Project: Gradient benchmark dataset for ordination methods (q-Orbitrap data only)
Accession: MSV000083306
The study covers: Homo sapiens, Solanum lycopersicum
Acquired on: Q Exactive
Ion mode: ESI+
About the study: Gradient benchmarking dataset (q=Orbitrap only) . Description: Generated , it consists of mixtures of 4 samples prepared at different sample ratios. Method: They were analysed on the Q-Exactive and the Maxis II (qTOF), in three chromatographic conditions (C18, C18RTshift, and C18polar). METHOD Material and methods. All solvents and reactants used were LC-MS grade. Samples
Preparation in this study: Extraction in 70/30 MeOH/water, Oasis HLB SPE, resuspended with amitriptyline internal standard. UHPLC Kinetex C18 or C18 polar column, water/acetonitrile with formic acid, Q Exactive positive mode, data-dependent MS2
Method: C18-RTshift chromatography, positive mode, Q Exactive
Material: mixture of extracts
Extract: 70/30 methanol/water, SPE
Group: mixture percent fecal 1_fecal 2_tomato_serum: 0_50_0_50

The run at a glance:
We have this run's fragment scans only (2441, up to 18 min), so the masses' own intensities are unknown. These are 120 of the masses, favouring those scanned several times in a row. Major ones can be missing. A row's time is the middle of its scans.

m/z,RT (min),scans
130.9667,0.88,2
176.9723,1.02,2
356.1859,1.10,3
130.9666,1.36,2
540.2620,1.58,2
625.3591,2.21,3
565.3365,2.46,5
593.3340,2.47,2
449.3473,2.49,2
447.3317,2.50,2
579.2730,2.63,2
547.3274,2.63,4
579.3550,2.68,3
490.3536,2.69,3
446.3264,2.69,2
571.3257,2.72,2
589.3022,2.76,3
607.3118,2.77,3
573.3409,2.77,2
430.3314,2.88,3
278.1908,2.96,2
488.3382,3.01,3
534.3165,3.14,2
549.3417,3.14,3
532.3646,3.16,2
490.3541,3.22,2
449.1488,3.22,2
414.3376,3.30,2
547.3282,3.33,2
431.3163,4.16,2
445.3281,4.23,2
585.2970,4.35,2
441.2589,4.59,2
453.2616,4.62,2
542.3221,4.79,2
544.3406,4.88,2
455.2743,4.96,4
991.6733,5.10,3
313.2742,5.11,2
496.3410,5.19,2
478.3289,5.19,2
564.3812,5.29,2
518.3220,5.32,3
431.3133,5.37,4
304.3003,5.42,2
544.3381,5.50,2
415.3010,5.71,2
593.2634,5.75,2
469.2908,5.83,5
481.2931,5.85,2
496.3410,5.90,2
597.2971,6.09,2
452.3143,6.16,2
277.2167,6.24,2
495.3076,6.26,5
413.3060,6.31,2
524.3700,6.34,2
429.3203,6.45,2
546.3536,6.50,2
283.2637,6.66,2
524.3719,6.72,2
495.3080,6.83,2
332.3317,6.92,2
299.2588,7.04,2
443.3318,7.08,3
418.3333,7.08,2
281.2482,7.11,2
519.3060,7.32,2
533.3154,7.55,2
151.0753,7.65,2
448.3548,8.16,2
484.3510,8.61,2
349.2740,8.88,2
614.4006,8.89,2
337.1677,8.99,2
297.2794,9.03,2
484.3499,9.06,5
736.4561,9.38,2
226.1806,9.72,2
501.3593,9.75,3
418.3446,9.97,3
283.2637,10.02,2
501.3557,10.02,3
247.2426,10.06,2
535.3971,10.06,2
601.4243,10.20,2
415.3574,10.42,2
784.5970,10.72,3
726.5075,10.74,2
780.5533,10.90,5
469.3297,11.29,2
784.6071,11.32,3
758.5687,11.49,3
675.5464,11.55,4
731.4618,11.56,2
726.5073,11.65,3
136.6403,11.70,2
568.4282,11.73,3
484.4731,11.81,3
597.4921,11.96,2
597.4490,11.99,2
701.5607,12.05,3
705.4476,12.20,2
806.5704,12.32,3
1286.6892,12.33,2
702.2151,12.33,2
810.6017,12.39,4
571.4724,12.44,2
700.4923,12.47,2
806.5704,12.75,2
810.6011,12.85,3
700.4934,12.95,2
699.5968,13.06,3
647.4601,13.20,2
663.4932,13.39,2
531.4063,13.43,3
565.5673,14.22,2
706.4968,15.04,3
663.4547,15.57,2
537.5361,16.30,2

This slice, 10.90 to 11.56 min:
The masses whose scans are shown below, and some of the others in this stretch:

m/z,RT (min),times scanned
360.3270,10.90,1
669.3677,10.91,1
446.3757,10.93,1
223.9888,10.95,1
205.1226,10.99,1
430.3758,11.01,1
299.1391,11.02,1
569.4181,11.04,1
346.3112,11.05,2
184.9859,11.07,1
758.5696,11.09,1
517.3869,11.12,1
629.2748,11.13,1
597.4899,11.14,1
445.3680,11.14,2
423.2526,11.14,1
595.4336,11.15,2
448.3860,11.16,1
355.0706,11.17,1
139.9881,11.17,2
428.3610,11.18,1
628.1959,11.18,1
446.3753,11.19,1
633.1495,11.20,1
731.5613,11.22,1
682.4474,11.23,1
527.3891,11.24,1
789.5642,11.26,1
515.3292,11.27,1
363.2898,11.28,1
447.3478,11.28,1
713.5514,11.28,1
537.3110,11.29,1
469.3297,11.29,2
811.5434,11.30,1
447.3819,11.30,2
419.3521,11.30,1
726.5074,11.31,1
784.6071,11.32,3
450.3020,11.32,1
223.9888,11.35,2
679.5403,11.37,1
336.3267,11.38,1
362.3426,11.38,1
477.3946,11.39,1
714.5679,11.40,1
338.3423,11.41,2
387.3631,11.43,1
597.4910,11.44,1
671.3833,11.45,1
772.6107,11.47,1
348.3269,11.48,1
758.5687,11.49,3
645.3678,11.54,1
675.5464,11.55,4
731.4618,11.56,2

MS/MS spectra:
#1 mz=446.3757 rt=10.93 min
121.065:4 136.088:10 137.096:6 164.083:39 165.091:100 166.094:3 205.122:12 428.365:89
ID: Precursor loses H2O to 428.365. Candidate ion formulas, none certain: C27H48N3O2+, score 0.85. If right, neutral C27H47N3O2, [M+H]+. Assuming C27H48N3O2+: assigned product ions: 428.365 C27H46N3O+, 205.122 C13H17O2+, 165.091 C10H13O2+, 137.096 C9H13O+, 121.065 C8H9O+. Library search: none.

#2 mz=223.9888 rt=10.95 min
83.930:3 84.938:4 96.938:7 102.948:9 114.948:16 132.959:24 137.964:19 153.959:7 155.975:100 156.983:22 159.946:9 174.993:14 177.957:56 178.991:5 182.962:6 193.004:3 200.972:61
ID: Reads as inorganic or metal-containing ion. Estimated probability 0.80.

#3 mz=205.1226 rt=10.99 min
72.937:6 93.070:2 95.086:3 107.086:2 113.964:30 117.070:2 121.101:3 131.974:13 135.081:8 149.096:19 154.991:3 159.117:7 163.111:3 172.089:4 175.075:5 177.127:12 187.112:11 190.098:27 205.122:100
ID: C13H17O2+; most likely C13H16O2 as [M+H]+. No structure assigned. Estimated probability 0.93.
Possible structures for C13H16O2 [M+H]+ (probability): 2,5,7,8-tetramethyl-2H-chromen-6-ol, Cc1c(C)c2c(c(C)c1O)C=CC(C)O2, p=25% | 2,2,3,5,6-pentamethyl-1-benzofuran-4-one, CC1=C(C)C(=O)C2=C(C)C(C)(C)OC2=C1, p=4% | not listed, p=71%
Assigned peaks: 93.070 C7H9+ | 95.086 C7H11+ | 107.086 C8H11+ loss of C5H6O2 | 117.070 C9H9+ loss of C4H8O2 | 135.081 C9H11O+ loss of C4H6O | 149.096 C10H13O+ loss of C3H4O | 159.117 C12H15+ loss of CH2O2 | 163.111 C11H15O+ loss of C2H2O | 172.089 C12H12O+• | 175.075 C11H11O2+ loss of C2H6 | 177.127 C12H17O+ loss of CO | 187.112 C13H15O+ loss of H2O | 190.098 C12H14O2+• | 205.122 C13H17O2+ (precursor)

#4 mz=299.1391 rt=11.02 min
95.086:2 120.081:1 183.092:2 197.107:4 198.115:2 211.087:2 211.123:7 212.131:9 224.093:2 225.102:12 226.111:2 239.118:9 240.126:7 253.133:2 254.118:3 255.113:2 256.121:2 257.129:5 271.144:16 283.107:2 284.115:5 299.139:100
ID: C17H19N2O3+; most likely C17H18N2O3 as [M+H]+. No structure assigned. Estimated probability 0.80.
Assigned peaks: 95.086 C7H11+ | 120.081 C8H10N+ | 183.092 C12H11N2+ | 197.107 C13H13N2+ | 198.115 C13H14N2+• | 211.087 C13H11N2O+ loss of C4H8O2 | 211.123 C14H15N2+ loss of C3H4O3 | 212.131 C14H16N2+• | 225.102 C14H13N2O+ loss of C3H6O2 | 226.111 C14H14N2O+• | 239.118 C15H15N2O+ loss of C2H4O2 | 240.126 C15H16N2O+• | 253.133 C16H17N2O+ loss of CH2O2 | 254.118 C16H16NO2+ loss of CH3NO | 255.113 C15H15N2O2+ loss of C2H4O | 256.121 C15H16N2O2+• | 257.129 C15H17N2O2+ loss of C2H2O | 271.144 C16H19N2O2+ loss of CO | 283.107 C16H15N2O3+ loss of CH4 | 284.115 C16H16N2O3+• | 299.139 C17H19N2O3+ (precursor)

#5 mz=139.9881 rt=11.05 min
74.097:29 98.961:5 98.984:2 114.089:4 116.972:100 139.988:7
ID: Reads as inorganic or metal-containing ion. A better scan would help confirm this. Estimated probability 0.78.

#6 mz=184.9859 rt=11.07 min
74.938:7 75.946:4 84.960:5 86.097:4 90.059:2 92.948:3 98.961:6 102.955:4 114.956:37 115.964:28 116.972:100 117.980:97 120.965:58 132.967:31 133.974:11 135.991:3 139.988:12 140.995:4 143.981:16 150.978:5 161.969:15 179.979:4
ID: Reads as inorganic or metal-containing ion. Estimated probability 0.80.

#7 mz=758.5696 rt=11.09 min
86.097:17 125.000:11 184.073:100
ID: Level 3: PC 34:2 | C42H80NO8P | [M+H]+. Sum composition; the individual chains are not resolved.
Assigned peaks: 86.097 C5H12N+ | 125.000 C2H6O4P+ | 184.073 C5H15NO4P+

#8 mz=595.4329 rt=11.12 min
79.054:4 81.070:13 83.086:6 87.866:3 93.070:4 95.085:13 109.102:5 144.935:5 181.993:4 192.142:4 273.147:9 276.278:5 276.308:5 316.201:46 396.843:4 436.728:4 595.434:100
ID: Low-mass fragments fit 109.102 C8H13+, 95.085 C7H11+, 93.070 C7H9+, 83.086 C6H11+, 81.070 C6H9+, 79.054 C6H7+. Candidate ion formulas, none certain: C36H60NaO5+, score 0.12. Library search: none.

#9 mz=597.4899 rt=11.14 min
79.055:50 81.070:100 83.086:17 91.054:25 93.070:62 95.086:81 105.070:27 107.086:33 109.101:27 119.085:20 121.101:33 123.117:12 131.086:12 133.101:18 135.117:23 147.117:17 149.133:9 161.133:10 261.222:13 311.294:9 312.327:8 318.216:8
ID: Ion formula probably C39H65O4+.
Assigned peaks: 79.055 C6H7+ | 81.070 C6H9+ | 83.086 C6H11+ | 91.054 C7H7+ | 93.070 C7H9+ | 95.086 C7H11+ | 105.070 C8H9+ | 107.086 C8H11+ | 109.101 C8H13+ | 119.085 C9H11+ | 123.117 C9H15+ | 131.086 C10H11+ | 133.101 C10H13+ | 135.117 C10H15+ | 147.117 C11H15+ | 149.133 C11H17+ | 161.133 C12H17+ | 261.222 C18H29O+ | 311.294 C20H39O2+

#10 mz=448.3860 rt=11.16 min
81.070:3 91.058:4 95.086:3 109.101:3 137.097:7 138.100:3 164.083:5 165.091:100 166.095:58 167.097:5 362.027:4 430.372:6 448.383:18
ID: Low-mass fragments fit 165.091 C10H13O2+, 137.097 C9H13O+. No confident formula. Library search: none.

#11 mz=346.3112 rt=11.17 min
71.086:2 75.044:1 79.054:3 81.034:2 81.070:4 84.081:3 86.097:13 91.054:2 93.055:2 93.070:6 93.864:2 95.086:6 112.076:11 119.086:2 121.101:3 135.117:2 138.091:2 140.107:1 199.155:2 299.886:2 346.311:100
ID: C23H40NO+; most likely C23H39NO as [M+H]+. No structure assigned. Estimated probability 0.94. Likely class: Piperidines.
Assigned peaks: 71.086 C5H11+ | 79.054 C6H7+ | 81.034 C5H5O+ | 81.070 C6H9+ | 84.081 C5H10N+ | 86.097 C5H12N+ | 91.054 C7H7+ | 93.070 C7H9+ | 95.086 C7H11+ | 112.076 C6H10NO+ | 119.086 C9H11+ | 135.117 C10H15+ | 138.091 C8H12NO+ | 140.107 C8H14NO+ | 346.311 C23H40NO+ (precursor)

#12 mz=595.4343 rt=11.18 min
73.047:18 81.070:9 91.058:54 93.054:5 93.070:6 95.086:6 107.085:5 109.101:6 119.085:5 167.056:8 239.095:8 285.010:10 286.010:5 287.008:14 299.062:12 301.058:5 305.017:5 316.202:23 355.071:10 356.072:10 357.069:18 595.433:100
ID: Low-mass fragments fit 119.085 C9H11+, 109.101 C8H13+, 107.085 C8H11+, 95.086 C7H11+, 93.070 C7H9+, 93.054 C3H9O3+, 81.070 C6H9+. No confident formula. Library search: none.

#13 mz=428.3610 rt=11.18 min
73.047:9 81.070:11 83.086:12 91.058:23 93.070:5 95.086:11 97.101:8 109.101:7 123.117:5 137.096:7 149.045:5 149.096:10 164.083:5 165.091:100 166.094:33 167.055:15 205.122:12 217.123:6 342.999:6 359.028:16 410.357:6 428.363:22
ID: Low-mass fragments fit 165.091 C10H13O2+, 149.096 C10H13O+, 149.045 C5H9O5+, 137.096 C9H13O+, 123.117 C9H15+, 109.101 C8H13+, 97.101 C7H13+, 95.086 C7H11+, 83.086 C6H11+, 81.070 C6H9+. No confident formula. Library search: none.

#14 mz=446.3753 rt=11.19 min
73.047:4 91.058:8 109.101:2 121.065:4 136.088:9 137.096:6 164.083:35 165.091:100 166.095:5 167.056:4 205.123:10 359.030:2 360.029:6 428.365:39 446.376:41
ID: Ion C27H48N3O2+; neutral C27H47N3O2, RDBE 6; structure open.
Assigned peaks: 121.065 C8H9O+ | 137.096 C9H13O+ | 164.083 C10H12O2+• | 165.091 C10H13O2+ | 205.123 C13H17O2+ | 428.365 C27H46N3O+ loss of H2O | 446.376 C27H48N3O2+ (precursor)

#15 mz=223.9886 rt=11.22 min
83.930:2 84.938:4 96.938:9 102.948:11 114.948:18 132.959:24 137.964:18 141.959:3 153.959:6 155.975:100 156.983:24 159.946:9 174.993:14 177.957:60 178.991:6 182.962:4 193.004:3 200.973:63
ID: Reads as inorganic or metal-containing ion. Estimated probability 0.80.

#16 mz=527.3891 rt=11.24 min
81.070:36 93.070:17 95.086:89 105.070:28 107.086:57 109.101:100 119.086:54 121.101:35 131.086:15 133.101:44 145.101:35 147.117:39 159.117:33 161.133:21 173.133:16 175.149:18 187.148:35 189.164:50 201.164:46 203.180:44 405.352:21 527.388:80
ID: Formula only (level 4): ion C37H51O2+; adduct uncertain.
Assigned peaks: 81.070 C6H9+ | 93.070 C7H9+ | 95.086 C7H11+ | 105.070 C8H9+ | 107.086 C8H11+ | 109.101 C8H13+ | 119.086 C9H11+ | 131.086 C10H11+ | 133.101 C10H13+ | 145.101 C11H13+ | 147.117 C11H15+ | 159.117 C12H15+ | 161.133 C12H17+ | 173.133 C13H17+ | 175.149 C13H19+ | 187.148 C14H19+ | 189.164 C14H21+ | 201.164 C15H21+ | 203.180 C15H23+ | 405.352 C30H45+ | 527.388 C37H51O2+ (precursor)

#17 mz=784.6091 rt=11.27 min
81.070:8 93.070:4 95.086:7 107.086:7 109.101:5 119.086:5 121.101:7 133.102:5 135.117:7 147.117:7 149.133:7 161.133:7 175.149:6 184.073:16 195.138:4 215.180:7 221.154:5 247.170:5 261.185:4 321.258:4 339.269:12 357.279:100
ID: Ion formula probably C48H82NO7+. This ion alone may not settle the call. Estimated probability 0.81.
Assigned peaks: 81.070 C6H9+ | 93.070 C7H9+ | 95.086 C7H11+ | 107.086 C8H11+ | 109.101 C8H13+ | 119.086 C9H11+ | 133.102 C10H13+ | 135.117 C10H15+ | 147.117 C11H15+ | 149.133 C11H17+ | 161.133 C12H17+ | 175.149 C13H19+ | 215.180 C16H23+ | 221.154 C14H21O2+ | 247.170 C16H23O2+ | 339.269 C24H35O+ | 357.279 C24H37O2+

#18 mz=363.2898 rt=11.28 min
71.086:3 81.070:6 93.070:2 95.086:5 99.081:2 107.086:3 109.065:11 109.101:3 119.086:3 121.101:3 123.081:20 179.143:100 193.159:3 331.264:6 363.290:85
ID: The ion is C23H39O3+. Estimated probability 0.96. Likely class: Fatty Acyls.
Assigned peaks: 81.070 C6H9+ | 95.086 C7H11+ | 109.065 C7H9O+ | 123.081 C8H11O+ | 179.143 C12H19O+ | 331.264 C22H35O2+ loss of CH4O | 363.290 C23H39O3+ (precursor)

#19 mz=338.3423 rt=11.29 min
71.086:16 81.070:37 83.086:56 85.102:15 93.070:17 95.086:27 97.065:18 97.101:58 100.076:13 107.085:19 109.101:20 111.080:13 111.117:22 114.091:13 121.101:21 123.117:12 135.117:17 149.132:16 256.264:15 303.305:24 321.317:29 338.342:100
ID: C22H44NO+; most likely C22H43NO as [M+H]+. No structure assigned. Estimated probability 0.96. Likely class: Fatty Acyls.
Assigned peaks: 71.086 C5H11+ | 81.070 C6H9+ | 83.086 C6H11+ | 85.102 C6H13+ | 93.070 C7H9+ | 95.086 C7H11+ | 97.065 C6H9O+ | 97.101 C7H13+ | 100.076 C5H10NO+ | 107.085 C8H11+ | 109.101 C8H13+ | 111.080 C7H11O+ | 111.117 C8H15+ | 114.091 C6H12NO+ | 123.117 C9H15+ | 135.117 C10H15+ | 149.132 C11H17+ | 256.264 C16H34NO+ loss of C6H10 | 303.305 C22H39+ loss of H2O + NH3 | 338.342 C22H44NO+ (precursor)

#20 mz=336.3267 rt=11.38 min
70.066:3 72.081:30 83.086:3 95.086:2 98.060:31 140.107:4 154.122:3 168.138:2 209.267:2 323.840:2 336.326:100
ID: C22H42NO+; most likely C22H41NO as [M+H]+. No structure assigned. Estimated probability 0.94. Likely class: Pyrrolidines.
Assigned peaks: 70.066 C4H8N+ | 72.081 C4H10N+ | 83.086 C6H11+ | 95.086 C7H11+ | 98.060 C5H8NO+ | 140.107 C8H14NO+ | 154.122 C9H16NO+ | 168.138 C10H18NO+ | 336.326 C22H42NO+ (precursor)

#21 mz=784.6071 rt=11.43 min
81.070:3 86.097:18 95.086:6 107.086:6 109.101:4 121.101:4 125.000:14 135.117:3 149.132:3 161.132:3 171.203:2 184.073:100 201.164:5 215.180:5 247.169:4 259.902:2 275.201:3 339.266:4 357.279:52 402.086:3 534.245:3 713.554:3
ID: Low-mass fragments fit 107.086 C8H11+, 95.086 C7H11+, 86.097 C5H12N+. No confident formula. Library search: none.

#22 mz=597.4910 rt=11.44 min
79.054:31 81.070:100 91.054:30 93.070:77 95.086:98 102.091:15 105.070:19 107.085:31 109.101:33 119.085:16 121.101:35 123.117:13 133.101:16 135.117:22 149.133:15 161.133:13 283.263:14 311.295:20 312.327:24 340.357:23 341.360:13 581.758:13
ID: Low-mass fragments fit 161.133 C12H17+, 135.117 C10H15+, 133.101 C10H13+, 123.117 C9H15+, 119.085 C9H11+, 109.101 C8H13+, 107.085 C8H11+, 105.070 C8H9+, 102.091 C5H12NO+, 95.086 C7H11+, 93.070 C7H9+, 91.054 C7H7+, 81.070 C6H9+, 79.054 C6H7+. Possible markers: 91.054 (benzyl or tropylium). No confident formula. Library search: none.

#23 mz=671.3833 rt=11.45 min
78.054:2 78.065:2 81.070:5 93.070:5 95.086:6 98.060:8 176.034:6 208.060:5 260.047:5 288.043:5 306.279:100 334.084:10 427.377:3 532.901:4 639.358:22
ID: Low-mass fragments fit 98.060 C5H8NO+, 95.086 C7H11+, 93.070 C7H9+. No confident formula. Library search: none.

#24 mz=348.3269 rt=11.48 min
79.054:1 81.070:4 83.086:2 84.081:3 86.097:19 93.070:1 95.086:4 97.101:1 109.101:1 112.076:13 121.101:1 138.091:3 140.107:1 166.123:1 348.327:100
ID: The ion is C23H42NO+. Estimated probability 1.00. Likely class: Piperidines.
Assigned peaks: 81.070 C6H9+ | 83.086 C6H11+ | 84.081 C5H10N+ | 86.097 C5H12N+ | 93.070 C7H9+ | 95.086 C7H11+ | 97.101 C7H13+ | 109.101 C8H13+ | 112.076 C6H10NO+ | 138.091 C8H12NO+ | 166.123 C10H16NO+ | 348.327 C23H42NO+ (precursor)

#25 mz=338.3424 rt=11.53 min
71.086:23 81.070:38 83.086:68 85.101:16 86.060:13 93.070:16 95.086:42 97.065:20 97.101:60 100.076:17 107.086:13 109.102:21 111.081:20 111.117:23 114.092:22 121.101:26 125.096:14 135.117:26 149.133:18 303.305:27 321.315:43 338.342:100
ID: C22H44NO+; most likely C22H43NO as [M+H]+. No structure assigned. Estimated probability 0.96. Likely class: Fatty Acyls.
Assigned peaks: 71.086 C5H11+ | 81.070 C6H9+ | 83.086 C6H11+ | 85.101 C6H13+ | 86.060 C4H8NO+ | 93.070 C7H9+ | 95.086 C7H11+ | 97.065 C6H9O+ | 97.101 C7H13+ | 100.076 C5H10NO+ | 107.086 C8H11+ | 109.102 C8H13+ | 111.081 C7H11O+ | 111.117 C8H15+ | 114.092 C6H12NO+ | 125.096 C8H13O+ | 135.117 C10H15+ | 149.133 C11H17+ | 303.305 C22H39+ loss of H2O + NH3 | 321.315 C22H41O+ loss of NH3 | 338.342 C22H44NO+ (precursor)

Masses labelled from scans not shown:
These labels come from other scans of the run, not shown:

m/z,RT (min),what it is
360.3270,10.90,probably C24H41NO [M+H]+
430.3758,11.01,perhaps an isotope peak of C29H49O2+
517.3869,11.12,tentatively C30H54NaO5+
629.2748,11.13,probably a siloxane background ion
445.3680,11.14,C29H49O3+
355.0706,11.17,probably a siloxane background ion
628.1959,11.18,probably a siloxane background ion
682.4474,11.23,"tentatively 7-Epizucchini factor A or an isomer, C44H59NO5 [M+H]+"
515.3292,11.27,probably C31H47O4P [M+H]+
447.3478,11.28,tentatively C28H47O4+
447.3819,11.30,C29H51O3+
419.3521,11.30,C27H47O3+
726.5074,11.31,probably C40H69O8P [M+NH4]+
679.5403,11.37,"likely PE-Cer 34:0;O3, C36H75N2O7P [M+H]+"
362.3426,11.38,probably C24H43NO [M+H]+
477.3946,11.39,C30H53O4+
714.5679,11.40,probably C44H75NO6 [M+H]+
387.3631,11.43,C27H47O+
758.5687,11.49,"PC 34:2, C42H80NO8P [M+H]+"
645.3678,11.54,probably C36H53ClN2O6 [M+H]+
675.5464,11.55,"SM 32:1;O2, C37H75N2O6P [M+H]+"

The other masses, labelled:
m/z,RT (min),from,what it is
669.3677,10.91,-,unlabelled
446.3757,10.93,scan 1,unlabelled
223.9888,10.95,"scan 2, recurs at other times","probably an inorganic or metal-containing ion (perhaps background, or a peak's tail)"
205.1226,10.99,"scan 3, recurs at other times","probably C13H16O2 [M+H]+ (perhaps background, or a peak's tail)"
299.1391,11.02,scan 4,probably C17H18N2O3 [M+H]+
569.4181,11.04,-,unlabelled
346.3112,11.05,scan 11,probably C23H39NO [M+H]+
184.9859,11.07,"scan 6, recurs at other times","probably an inorganic or metal-containing ion (perhaps background, or a peak's tail)"
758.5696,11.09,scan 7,"PC 34:2, C42H80NO8P [M+H]+"
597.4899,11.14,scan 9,tentatively C39H65O4+
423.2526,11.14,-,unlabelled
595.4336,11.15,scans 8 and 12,unlabelled
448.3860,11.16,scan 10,unlabelled
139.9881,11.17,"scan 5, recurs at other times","probably an inorganic or metal-containing ion (perhaps background, or a peak's tail)"
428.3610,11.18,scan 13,unlabelled
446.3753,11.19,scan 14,C27H48N3O2+
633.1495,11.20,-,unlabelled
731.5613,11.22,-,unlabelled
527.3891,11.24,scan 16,C37H51O2+
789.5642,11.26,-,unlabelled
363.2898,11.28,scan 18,C23H39O3+
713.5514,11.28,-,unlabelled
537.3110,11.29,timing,probably [M+Na]+ of the molecule that gives 515.3292 (C31H47O4P)
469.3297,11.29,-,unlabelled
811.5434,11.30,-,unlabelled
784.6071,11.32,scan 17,tentatively C48H82NO7+
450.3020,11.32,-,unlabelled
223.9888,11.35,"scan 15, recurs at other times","probably an inorganic or metal-containing ion (perhaps background, or a peak's tail)"
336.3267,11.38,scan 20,probably C22H41NO [M+H]+
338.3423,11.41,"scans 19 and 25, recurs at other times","probably C22H43NO [M+H]+ (perhaps background, or a peak's tail)"
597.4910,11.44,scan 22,unlabelled
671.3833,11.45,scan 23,unlabelled
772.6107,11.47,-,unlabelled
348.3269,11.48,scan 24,C23H42NO+
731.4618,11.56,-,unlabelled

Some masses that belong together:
- At 11.27 min, 2 masses probably come from one molecule, C31H47O4P: 515.3292 [M+H]+ and 537.3110 [M+Na]+.